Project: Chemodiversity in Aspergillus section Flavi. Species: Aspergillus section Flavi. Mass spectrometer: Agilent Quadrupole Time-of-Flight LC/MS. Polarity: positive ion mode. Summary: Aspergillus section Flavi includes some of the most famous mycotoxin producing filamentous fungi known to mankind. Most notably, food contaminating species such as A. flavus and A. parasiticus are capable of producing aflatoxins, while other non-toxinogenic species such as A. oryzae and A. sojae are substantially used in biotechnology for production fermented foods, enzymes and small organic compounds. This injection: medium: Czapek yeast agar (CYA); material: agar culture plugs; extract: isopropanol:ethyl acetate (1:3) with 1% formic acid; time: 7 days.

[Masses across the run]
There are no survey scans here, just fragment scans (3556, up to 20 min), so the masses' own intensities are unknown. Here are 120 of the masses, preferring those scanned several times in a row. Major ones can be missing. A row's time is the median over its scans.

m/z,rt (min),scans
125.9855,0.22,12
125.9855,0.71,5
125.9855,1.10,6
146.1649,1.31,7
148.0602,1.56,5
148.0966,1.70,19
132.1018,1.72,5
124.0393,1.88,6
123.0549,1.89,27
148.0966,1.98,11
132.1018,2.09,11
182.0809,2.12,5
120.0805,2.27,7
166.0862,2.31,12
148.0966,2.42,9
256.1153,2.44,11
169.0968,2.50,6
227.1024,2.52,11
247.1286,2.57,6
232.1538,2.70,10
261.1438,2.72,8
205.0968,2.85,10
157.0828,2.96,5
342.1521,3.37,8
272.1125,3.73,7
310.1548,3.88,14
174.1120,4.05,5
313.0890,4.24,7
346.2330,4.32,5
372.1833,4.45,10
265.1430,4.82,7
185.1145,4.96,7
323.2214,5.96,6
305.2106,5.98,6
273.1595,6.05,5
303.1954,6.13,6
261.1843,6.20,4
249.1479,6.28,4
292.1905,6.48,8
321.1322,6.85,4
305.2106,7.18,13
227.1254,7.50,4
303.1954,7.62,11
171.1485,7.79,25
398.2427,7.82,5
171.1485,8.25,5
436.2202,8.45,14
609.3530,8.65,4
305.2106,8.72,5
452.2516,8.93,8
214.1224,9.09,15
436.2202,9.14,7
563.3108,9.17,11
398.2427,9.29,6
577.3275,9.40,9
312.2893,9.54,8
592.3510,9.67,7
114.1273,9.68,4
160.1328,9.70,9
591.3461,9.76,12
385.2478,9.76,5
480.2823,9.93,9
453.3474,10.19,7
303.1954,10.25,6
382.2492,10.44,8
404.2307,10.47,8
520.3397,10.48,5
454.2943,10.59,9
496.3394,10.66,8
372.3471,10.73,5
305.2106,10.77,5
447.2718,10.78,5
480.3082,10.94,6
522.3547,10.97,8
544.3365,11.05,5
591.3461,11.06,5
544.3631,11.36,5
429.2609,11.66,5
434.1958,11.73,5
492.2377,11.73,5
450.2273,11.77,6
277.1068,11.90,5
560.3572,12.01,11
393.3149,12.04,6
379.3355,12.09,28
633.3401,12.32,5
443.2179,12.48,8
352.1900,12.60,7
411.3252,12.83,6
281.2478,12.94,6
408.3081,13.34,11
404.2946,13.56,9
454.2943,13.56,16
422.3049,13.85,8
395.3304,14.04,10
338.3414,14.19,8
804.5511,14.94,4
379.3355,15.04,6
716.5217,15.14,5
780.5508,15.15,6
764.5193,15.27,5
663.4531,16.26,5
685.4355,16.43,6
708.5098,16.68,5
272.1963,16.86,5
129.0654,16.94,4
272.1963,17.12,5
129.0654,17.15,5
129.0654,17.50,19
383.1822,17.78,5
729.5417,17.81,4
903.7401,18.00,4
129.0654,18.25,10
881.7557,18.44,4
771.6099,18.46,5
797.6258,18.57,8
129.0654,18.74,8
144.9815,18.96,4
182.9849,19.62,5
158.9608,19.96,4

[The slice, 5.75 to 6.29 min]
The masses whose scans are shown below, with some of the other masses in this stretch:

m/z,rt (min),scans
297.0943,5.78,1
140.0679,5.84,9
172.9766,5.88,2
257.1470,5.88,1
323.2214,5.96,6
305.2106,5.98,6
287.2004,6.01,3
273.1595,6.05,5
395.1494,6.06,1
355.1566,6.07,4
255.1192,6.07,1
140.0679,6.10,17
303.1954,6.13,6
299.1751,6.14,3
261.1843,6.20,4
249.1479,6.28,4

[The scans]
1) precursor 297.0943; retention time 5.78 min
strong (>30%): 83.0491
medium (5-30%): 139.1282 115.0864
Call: Best ion formula, uncertain: C12H18NaO7+. This ion alone may not settle the call. Estimated probability 0.84.
Annotated peaks:
- 83.0491 C5H7O+

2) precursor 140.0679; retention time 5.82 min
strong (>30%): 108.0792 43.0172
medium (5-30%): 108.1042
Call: Best ion formula, uncertain: C5H11NNaO2+. A better scan would help confirm this.

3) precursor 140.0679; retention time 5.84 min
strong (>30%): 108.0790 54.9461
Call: Best ion formula, uncertain: C5H11NNaO2+. A better scan would help confirm this. Much of the strong signal is not assigned to this ion.

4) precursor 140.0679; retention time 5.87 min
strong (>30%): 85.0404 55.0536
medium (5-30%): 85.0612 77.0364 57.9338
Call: The ion is C5H11NNaO2+. A better scan would help confirm this. Much of the strong signal is not assigned to this ion.

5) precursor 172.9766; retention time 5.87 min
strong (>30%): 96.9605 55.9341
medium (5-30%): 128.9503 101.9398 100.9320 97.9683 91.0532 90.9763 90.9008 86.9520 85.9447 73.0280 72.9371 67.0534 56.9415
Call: Reads as inorganic or metal-containing ion. Estimated probability 0.80.

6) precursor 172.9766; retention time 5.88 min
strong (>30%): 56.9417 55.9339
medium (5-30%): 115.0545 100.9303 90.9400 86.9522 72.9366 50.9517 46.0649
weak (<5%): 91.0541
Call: Reads as inorganic or metal-containing ion. Estimated probability 0.80.

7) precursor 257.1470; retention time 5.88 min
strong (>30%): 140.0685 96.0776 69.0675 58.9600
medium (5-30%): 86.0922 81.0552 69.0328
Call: The ion is C10H22N2NaO4+. Estimated probability 0.94.
Candidates for C5H11NO2 [2M+Na]+, with the chance of each:
- Diethylcarbamic acid, CCN(CC)C(=O)O: 0.07
- VALINE, CC(C)C(N)C(=O)O: 0.03
- something else: 0.90
Annotated peaks:
- 140.0685 C5H11NNaO2+
- 96.0776 C4H11NNa+
- 69.0328 C4H5O+

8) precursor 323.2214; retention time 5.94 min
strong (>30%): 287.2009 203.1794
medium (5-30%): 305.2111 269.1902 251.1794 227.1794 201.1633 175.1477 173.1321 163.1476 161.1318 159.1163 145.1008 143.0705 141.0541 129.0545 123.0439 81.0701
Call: The ion is C19H31O4+. Estimated probability 1.00.
Annotated peaks:
- 305.2111 C19H29O3+ loss of H2O
- 287.2009 C19H27O2+ loss of 2 H2O
- 269.1902 C19H25O+ loss of 3 H2O
- 251.1794 C19H23+
- 227.1794 C17H23+
- 203.1794 C15H23+
- 201.1633 C15H21+
- 175.1477 C13H19+
- 173.1321 C13H17+
- 163.1476 C12H19+
- 161.1318 C12H17+
- 159.1163 C12H15+
- 145.1008 C11H13+
- 143.0705 C7H11O3+
- 141.0541 C7H9O3+
- 129.0545 C6H9O3+
- 123.0439 C7H7O2+
- 81.0701 C6H9+

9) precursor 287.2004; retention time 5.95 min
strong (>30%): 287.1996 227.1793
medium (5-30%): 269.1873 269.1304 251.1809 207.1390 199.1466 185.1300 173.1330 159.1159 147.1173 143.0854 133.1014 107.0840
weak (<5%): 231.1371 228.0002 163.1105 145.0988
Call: The ion is C19H27O2+. May be an in-source fragment. Estimated probability 0.96.
Annotated peaks:
- 287.1996 C19H27O2+ (precursor)
- 231.1371 C15H19O2+ loss of C4H8
- 227.1793 C17H23+ loss of C2H4O2
- 163.1105 C11H15O+
- 159.1159 C12H15+
- 147.1173 C11H15+
- 143.0854 C11H11+
- 133.1014 C10H13+

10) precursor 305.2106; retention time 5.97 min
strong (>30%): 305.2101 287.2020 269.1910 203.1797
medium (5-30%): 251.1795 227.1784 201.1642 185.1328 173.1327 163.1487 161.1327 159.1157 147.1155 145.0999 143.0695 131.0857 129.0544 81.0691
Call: The ion is C19H29O3+. Estimated probability 0.99.
Annotated peaks:
- 305.2101 C19H29O3+ (precursor)
- 251.1795 C19H23+ loss of 3 H2O
- 227.1784 C17H23+ loss of C2H6O3
- 203.1797 C15H23+
- 201.1642 C15H21+
- 185.1328 C14H17+
- 173.1327 C13H17+
- 161.1327 C12H17+
- 159.1157 C12H15+
- 147.1155 C11H15+
- 145.0999 C11H13+
- 143.0695 C7H11O3+
- 131.0857 C10H11+
- 129.0544 C6H9O3+
- 81.0691 C6H9+

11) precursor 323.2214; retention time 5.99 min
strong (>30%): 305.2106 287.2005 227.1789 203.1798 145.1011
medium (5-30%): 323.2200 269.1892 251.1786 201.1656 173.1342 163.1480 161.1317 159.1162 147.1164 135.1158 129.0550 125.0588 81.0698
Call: The ion is C19H31O4+. Estimated probability 1.00.
Annotated peaks:
- 323.2200 C19H31O4+ (precursor)
- 305.2106 C19H29O3+ loss of H2O
- 287.2005 C19H27O2+ loss of 2 H2O
- 269.1892 C19H25O+ loss of 3 H2O
- 251.1786 C19H23+
- 227.1789 C17H23+
- 203.1798 C15H23+
- 163.1480 C12H19+
- 161.1317 C12H17+
- 159.1162 C12H15+
- 147.1164 C11H15+
- 145.1011 C11H13+
- 135.1158 C10H15+
- 129.0550 C6H9O3+
- 125.0588 C7H9O2+
- 81.0698 C6H9+

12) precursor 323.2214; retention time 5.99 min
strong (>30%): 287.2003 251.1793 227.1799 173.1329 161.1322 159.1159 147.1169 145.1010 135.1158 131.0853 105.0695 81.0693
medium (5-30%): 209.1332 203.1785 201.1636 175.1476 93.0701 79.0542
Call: Level 3: related to the [M+H]+ ion of Dihydrotestosterone, CC12CCC3C(CCC4CC(=O)CCC43C)C1CCC2O, with +O2 (+31.9898 Da). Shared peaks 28, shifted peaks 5. Likely C19H30O4, observed as [M+H]+. The formula is firmer than the structure.
Annotated peaks:
- 287.2003 C19H27O2+ loss of 2 H2O
- 203.1785 C15H23+
- 201.1636 C15H21+
- 175.1476 C13H19+
- 173.1329 C13H17+
- 161.1322 C12H17+
- 159.1159 C12H15+
- 147.1169 C11H15+
- 145.1010 C11H13+
- 135.1158 C10H15+
- 131.0853 C10H11+
- 105.0695 C8H9+
- 93.0701 C7H9+
- 81.0693 C6H9+
- 79.0542 C6H7+

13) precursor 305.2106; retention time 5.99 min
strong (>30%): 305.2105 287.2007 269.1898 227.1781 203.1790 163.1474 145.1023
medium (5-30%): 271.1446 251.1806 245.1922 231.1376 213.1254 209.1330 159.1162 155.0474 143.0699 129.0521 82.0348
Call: Appears at about the same time as scan 12, and the two masses fit one molecule, C19H30O4, as [M+H]+ there and [M+H-H2O]+ here. The ion is then C19H29O3+.
Candidates for C19H28O3 [M+H]+, with the chance of each:
- 1,2,4,5-Tetrahydrotestolactone, CC12CCC3C(CCC4CC(=O)CCC43C)C1CCC(=O)O2: 0.05
- CC12CCC(O)CC1=CCC1C2CCC2(C)C(=O)CC(O)C12: 0.04
- 3beta-hydroxy-5alpha,6alpha-epoxyandrostane-17-one, CC12CCC3C(CC4OC45CC(O)CCC35C)C1CCC2=O: 0.04
- something else: 0.87
Annotated peaks:
- 305.2105 C19H29O3+ (precursor)
- 287.2007 C19H27O2+ loss of H2O
- 269.1898 C19H25O+ loss of 2 H2O
- 231.1376 C15H19O2+ loss of C4H10O
- 227.1781 C17H23+ loss of C2H6O3
- 203.1790 C15H23+
- 163.1474 C12H19+
- 159.1162 C12H15+
- 143.0699 C7H11O3+

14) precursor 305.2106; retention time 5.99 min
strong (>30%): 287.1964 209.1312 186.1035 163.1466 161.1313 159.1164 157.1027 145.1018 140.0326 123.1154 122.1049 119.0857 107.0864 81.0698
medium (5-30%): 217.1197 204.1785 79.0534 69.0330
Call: Appears at about the same time as scan 12, and the two masses fit one molecule, C19H30O4, as [M+H]+ there and [M+H-H2O]+ here. That would make the ion C19H29O3+.

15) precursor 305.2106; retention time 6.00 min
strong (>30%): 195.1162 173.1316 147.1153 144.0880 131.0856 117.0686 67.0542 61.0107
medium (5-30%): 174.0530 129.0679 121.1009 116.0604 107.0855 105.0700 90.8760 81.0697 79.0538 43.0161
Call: Comes out with scan 12, and the two masses fit one molecule, C19H30O4, as [M+H]+ there and [M+H-H2O]+ here. So this ion is probably C19H29O3+.
Candidates for C19H28O3 [M+H]+, with the chance of each:
- 19-Hydroxytestosterone, CC12CCC3C(CCC4=CC(=O)CCC43CO)C1CCC2O: 0.25
- 11-Ketoandrosterone, CC12CC(=O)C3C(CCC4CC(O)CCC43C)C1CCC2=O: 0.11
- something else: 0.64
Annotated peaks:
- 173.1316 C13H17+
- 131.0856 C10H11+
- 121.1009 C9H13+
- 107.0855 C8H11+
- 105.0700 C8H9+
- 81.0697 C6H9+
- 79.0538 C6H7+
- 67.0542 C5H7+

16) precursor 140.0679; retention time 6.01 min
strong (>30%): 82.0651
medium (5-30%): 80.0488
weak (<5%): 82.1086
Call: Best ion formula, uncertain: C5H11NNaO2+. A better scan would help confirm this. Estimated probability 0.69.
Annotated peaks:
- 82.0651 C5H8N+
- 80.0488 C5H6N+

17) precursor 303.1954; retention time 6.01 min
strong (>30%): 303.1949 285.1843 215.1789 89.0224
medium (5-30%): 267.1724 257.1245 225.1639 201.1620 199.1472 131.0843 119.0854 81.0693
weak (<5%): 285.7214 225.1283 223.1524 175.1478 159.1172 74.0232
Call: C19H27O3+; most likely C19H26O3 as [M+H]+. No structure assigned. Estimated probability 0.82.
Annotated peaks:
- 303.1949 C19H27O3+ (precursor)
- 285.1843 C19H25O2+ loss of H2O
- 225.1639 C17H21+ loss of C2H6O3
- 215.1789 C16H23+ loss of C3H4O3
- 199.1472 C15H19+
- 175.1478 C13H19+
- 159.1172 C12H15+
- 131.0843 C10H11+
- 119.0854 C9H11+
- 89.0224 C3H5O3+
- 81.0693 C6H9+

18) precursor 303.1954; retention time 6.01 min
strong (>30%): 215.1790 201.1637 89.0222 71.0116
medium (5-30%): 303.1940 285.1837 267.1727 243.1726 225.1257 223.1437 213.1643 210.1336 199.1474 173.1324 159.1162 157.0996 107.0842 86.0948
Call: Neutral losses: H2O to 285.1837. Small ions: 173.1324 C13H17+, 159.1162 C12H15+. No confident formula. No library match.

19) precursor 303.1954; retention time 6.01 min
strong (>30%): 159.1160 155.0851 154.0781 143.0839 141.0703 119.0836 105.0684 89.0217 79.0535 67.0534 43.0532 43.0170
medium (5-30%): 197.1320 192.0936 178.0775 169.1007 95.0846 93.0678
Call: The ion is C19H27O3+. Estimated probability 0.94.
Annotated peaks:
- 197.1320 C15H17+
- 169.1007 C13H13+
- 159.1160 C12H15+
- 155.0851 C12H11+
- 154.0781 C12H10+•
- 141.0703 C11H9+
- 95.0846 C7H11+
- 79.0535 C6H7+
- 67.0534 C5H7+
- 43.0532 C3H7+
- 43.0170 C2H3O+

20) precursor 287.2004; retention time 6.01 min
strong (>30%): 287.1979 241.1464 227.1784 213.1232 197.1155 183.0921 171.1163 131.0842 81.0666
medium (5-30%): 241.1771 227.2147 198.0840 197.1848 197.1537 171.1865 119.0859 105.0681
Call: Comes out with scan 12, and the two masses fit one molecule, C19H30O4, as [M+H]+ there and [M+H-2H2O]+ here. Going by this scan only: Neutral losses: C2H4O2 to 227.1784. Small ions: 171.1163 C13H15+. No confident formula. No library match.

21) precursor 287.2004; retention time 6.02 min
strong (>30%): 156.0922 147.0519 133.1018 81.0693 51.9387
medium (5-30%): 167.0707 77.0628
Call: Appears at about the same time as scan 12, and the two masses fit one molecule, C19H30O4, as [M+H]+ there and [M+H-2H2O]+ here. So this ion is probably C19H27O2+.
Annotated peaks:
- 156.0922 C12H12+•
- 133.1018 C10H13+
- 81.0693 C6H9+

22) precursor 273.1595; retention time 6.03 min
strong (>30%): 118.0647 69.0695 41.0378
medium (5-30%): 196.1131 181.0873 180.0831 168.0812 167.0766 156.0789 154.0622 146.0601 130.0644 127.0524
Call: The ion is C16H21N2O2+. Estimated probability 0.91.
Candidates for C16H20N2O2 [M+H]+, with the chance of each:
- 2-amino-3-[1-(3-methylbut-2-enyl)indol-3-yl]propanoic acid, CC(C)=CCn1cc(CC(N)C(=O)O)c2ccccc21: 0.04
- R-n-dmat, C=CC(C)(C)n1cc(CC(N)C(=O)O)c2ccccc21: 0.04
- CC(C)=CCc1cccc2[nH]cc(CC(N)C(=O)O)c12: 0.04
- something else: 0.88
Annotated peaks:
- 181.0873 C13H11N+•
- 168.0812 C12H10N+
- 146.0601 C9H8NO+
- 130.0644 C9H8N+
- 118.0647 C8H8N+
- 69.0695 C5H9+
- 41.0378 C3H5+

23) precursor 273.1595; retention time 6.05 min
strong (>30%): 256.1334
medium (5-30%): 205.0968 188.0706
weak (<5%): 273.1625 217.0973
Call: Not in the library, but it fragments like Tryptophan butyl ester (CCCCOC(=O)C(N)Cc1c[nH]c2ccccc12) offset by +12.0000 = +C. 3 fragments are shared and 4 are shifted. So [M+H]+ of C16H20N2O2. The formula is firmer than the structure.
Annotated peaks:
- 256.1334 C16H18NO2+ loss of NH3
- 188.0706 C11H10NO2+ loss of C5H11N

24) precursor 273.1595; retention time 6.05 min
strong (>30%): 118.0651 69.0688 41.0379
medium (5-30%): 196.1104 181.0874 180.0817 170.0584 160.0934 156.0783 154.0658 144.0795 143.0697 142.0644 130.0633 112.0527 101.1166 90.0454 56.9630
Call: C16H21N2O2+; most likely C16H20N2O2 as [M+H]+. No structure assigned. A better scan would help confirm this. Estimated probability 0.92.
Candidates for C16H20N2O2 [M+H]+, with the chance of each:
- CC(C)=CCc1cccc2[nH]cc(CC(N)C(=O)O)c12: 0.18
- R-n-dmat, C=CC(C)(C)n1cc(CC(N)C(=O)O)c2ccccc21: 0.11
- 2-amino-3-[1-(3-methylbut-2-enyl)indol-3-yl]propanoic acid, CC(C)=CCn1cc(CC(N)C(=O)O)c2ccccc21: 0.04
- 7-(3-methylbut-2-enyl)-tryptophan, CC(C)=CCc1cccc2c(CC(N)C(=O)O)c[nH]c12: 0.03
- CC(C)=CCc1ccc2c(CC(N)C(=O)O)c[nH]c2c1: 0.03
- something else: 0.61
Annotated peaks:
- 181.0874 C13H11N+•
- 144.0795 C10H10N+
- 142.0644 C10H8N+
- 118.0651 C8H8N+
- 90.0454 C7H6+•
- 69.0688 C5H9+
- 41.0379 C3H5+

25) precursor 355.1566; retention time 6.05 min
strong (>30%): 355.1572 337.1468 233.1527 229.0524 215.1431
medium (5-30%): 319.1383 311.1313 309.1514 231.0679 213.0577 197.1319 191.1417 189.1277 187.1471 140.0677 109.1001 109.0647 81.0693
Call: C18H27O5S+; most likely C18H26O5S as [M+H]+. No structure assigned. A better scan would help confirm this. Estimated probability 0.77.
Candidates for C18H26O5S [M+H]+, with the chance of each:
- 19-nortestosterone sulfate, CC12CCC3C4CCC(=O)C=C4CCC3C1CCC2OS(=O)(=O)O: 0.16
- something else: 0.84
Annotated peaks:
- 355.1572 C18H27O5S+ (precursor)
- 337.1468 C18H25O4S+ loss of H2O
- 311.1313 C16H23O4S+ loss of C2H4O
- 309.1514 C17H25O3S+ loss of CH2O2
- 233.1527 C15H21O2+
- 231.0679 C10H15O4S+
- 229.0524 C10H13O4S+
- 215.1431 C15H19O+
- 213.0577 C10H13O3S+
- 197.1319 C15H17+
- 191.1417 C13H19O+
- 189.1277 C13H17O+
- 187.1471 C14H19+
- 109.1001 C8H13+
- 109.0647 C7H9O+
- 81.0693 C6H9+

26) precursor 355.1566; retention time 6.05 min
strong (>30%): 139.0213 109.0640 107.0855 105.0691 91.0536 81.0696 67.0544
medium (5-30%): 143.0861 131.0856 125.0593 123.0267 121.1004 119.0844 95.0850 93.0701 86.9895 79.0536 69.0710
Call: [M+H]+ of C18H26O5S; a weak lead is 19-nortestosterone sulfate, CC12CCC3C4CCC(=O)C=C4CCC3C1CCC2OS(=O)(=O)O or something close to it. Estimated probability 0.52.
Candidates for C18H26O5S [M+H]+, with the chance of each:
- 19-nortestosterone sulfate, CC12CCC3C4CCC(=O)C=C4CCC3C1CCC2OS(=O)(=O)O: 0.39
- something else: 0.61
Annotated peaks:
- 143.0861 C11H11+
- 139.0213 C7H7OS+
- 131.0856 C10H11+
- 125.0593 C7H9O2+
- 123.0267 C7H7S+
- 121.1004 C9H13+
- 119.0844 C9H11+
- 109.0640 C7H9O+
- 107.0855 C8H11+
- 105.0691 C8H9+
- 95.0850 C7H11+
- 93.0701 C7H9+
- 91.0536 C7H7+
- 86.9895 C3H3OS+
- 81.0696 C6H9+
- 79.0536 C6H7+
- 67.0544 C5H7+

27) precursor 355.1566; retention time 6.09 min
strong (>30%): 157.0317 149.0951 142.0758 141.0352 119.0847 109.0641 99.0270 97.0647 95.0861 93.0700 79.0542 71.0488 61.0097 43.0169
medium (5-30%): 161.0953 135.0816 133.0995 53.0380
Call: C18H27O5S+; most likely C18H26O5S as [M+H]+. No structure assigned. Estimated probability 0.83.
Candidates for C18H26O5S [M+H]+, with the chance of each:
- 19-nortestosterone sulfate, CC12CCC3C4CCC(=O)C=C4CCC3C1CCC2OS(=O)(=O)O: 0.23
- something else: 0.77
Annotated peaks:
- 161.0953 C11H13O+
- 157.0317 C7H9O2S+
- 149.0951 C10H13O+
- 119.0847 C9H11+
- 109.0641 C7H9O+
- 99.0270 C5H7S+
- 97.0647 C6H9O+
- 95.0861 C7H11+
- 93.0700 C7H9+
- 79.0542 C6H7+
- 71.0488 C4H7O+
- 61.0097 C2H5S+
- 53.0380 C4H5+
- 43.0169 C2H3O+

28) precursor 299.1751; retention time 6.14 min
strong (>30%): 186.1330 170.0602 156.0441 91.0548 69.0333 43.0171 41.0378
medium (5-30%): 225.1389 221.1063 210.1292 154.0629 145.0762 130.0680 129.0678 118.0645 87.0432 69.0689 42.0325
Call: Best ion formula, uncertain: C18H23N2O2+. Estimated probability 0.53.
Annotated peaks:
- 225.1389 C15H17N2+ loss of C3H6O2
- 221.1063 C15H13N2+
- 170.0602 C11H8NO+
- 156.0441 C10H6NO+
- 145.0762 C9H9N2+
- 118.0645 C8H8N+
- 91.0548 C7H7+
- 87.0432 C4H7O2+
- 69.0689 C5H9+
- 69.0333 C4H5O+
- 43.0171 C2H3O+
- 41.0378 C3H5+

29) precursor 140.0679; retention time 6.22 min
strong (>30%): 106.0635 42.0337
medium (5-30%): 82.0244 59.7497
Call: Best ion formula, uncertain: C5H11NNaO2+. A better scan would help confirm this.

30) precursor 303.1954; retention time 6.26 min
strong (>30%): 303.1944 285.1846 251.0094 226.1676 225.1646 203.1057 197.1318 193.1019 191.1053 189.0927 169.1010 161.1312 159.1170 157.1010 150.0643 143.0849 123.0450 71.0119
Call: The ion is C19H27O3+. Estimated probability 0.99.
Candidates, with the chance of each:
- CC1C=C2C=CC(C)C(CCC3CC=CC(=O)O3)C2C(O)C1 as [M+H]+: 0.07
- Monacolin J, CC1C=C2C=CC(C)C(CCC3CC(O)CC(=O)O3)C2C(O)C1 as [M+H-H2O]+: 0.04
- something else: 0.89
Annotated peaks:
- 303.1944 C19H27O3+ (precursor)
- 285.1846 C19H25O2+ loss of H2O
- 203.1057 C13H15O2+
- 197.1318 C15H17+
- 191.1053 C12H15O2+
- 169.1010 C13H13+
- 161.1312 C12H17+
- 159.1170 C12H15+
- 157.1010 C12H13+
- 143.0849 C11H11+
- 71.0119 C3H3O2+

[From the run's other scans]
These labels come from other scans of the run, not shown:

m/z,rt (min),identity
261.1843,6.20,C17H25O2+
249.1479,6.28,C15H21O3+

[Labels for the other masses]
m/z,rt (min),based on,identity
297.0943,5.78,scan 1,tentatively C12H18NaO7+
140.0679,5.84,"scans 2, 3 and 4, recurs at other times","tentatively C5H11NNaO2+ (perhaps background, or a peak's tail)"
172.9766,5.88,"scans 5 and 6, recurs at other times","probably an inorganic or metal-containing ion (perhaps background, or a peak's tail)"
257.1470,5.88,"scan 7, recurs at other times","C10H22N2NaO4+ (perhaps background, or a peak's tail)"
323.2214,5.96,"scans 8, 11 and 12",probably C19H30O4 [M+H]+
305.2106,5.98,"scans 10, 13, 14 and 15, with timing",probably [M+H-H2O]+ of the molecule that gives 323.2214 (C19H30O4)
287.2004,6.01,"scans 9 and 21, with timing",probably [M+H-2H2O]+ of the molecule that gives 323.2214 (C19H30O4)
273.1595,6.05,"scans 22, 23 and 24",probably C16H20N2O2 [M+H]+
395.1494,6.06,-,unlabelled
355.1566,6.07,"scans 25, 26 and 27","tentatively 19-nortestosterone sulfate or an isomer, C18H26O5S [M+H]+"
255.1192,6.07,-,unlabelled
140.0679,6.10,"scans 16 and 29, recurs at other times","tentatively C5H11NNaO2+ (perhaps background, or a peak's tail)"
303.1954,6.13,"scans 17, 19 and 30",probably C19H26O3 [M+H]+
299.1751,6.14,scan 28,tentatively C18H23N2O2+

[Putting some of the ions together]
- At 5.96 min, 3 masses probably come from one molecule, C19H30O4: 323.2214 [M+H]+, 305.2106 [M+H-H2O]+ and 287.2004 [M+H-2H2O]+.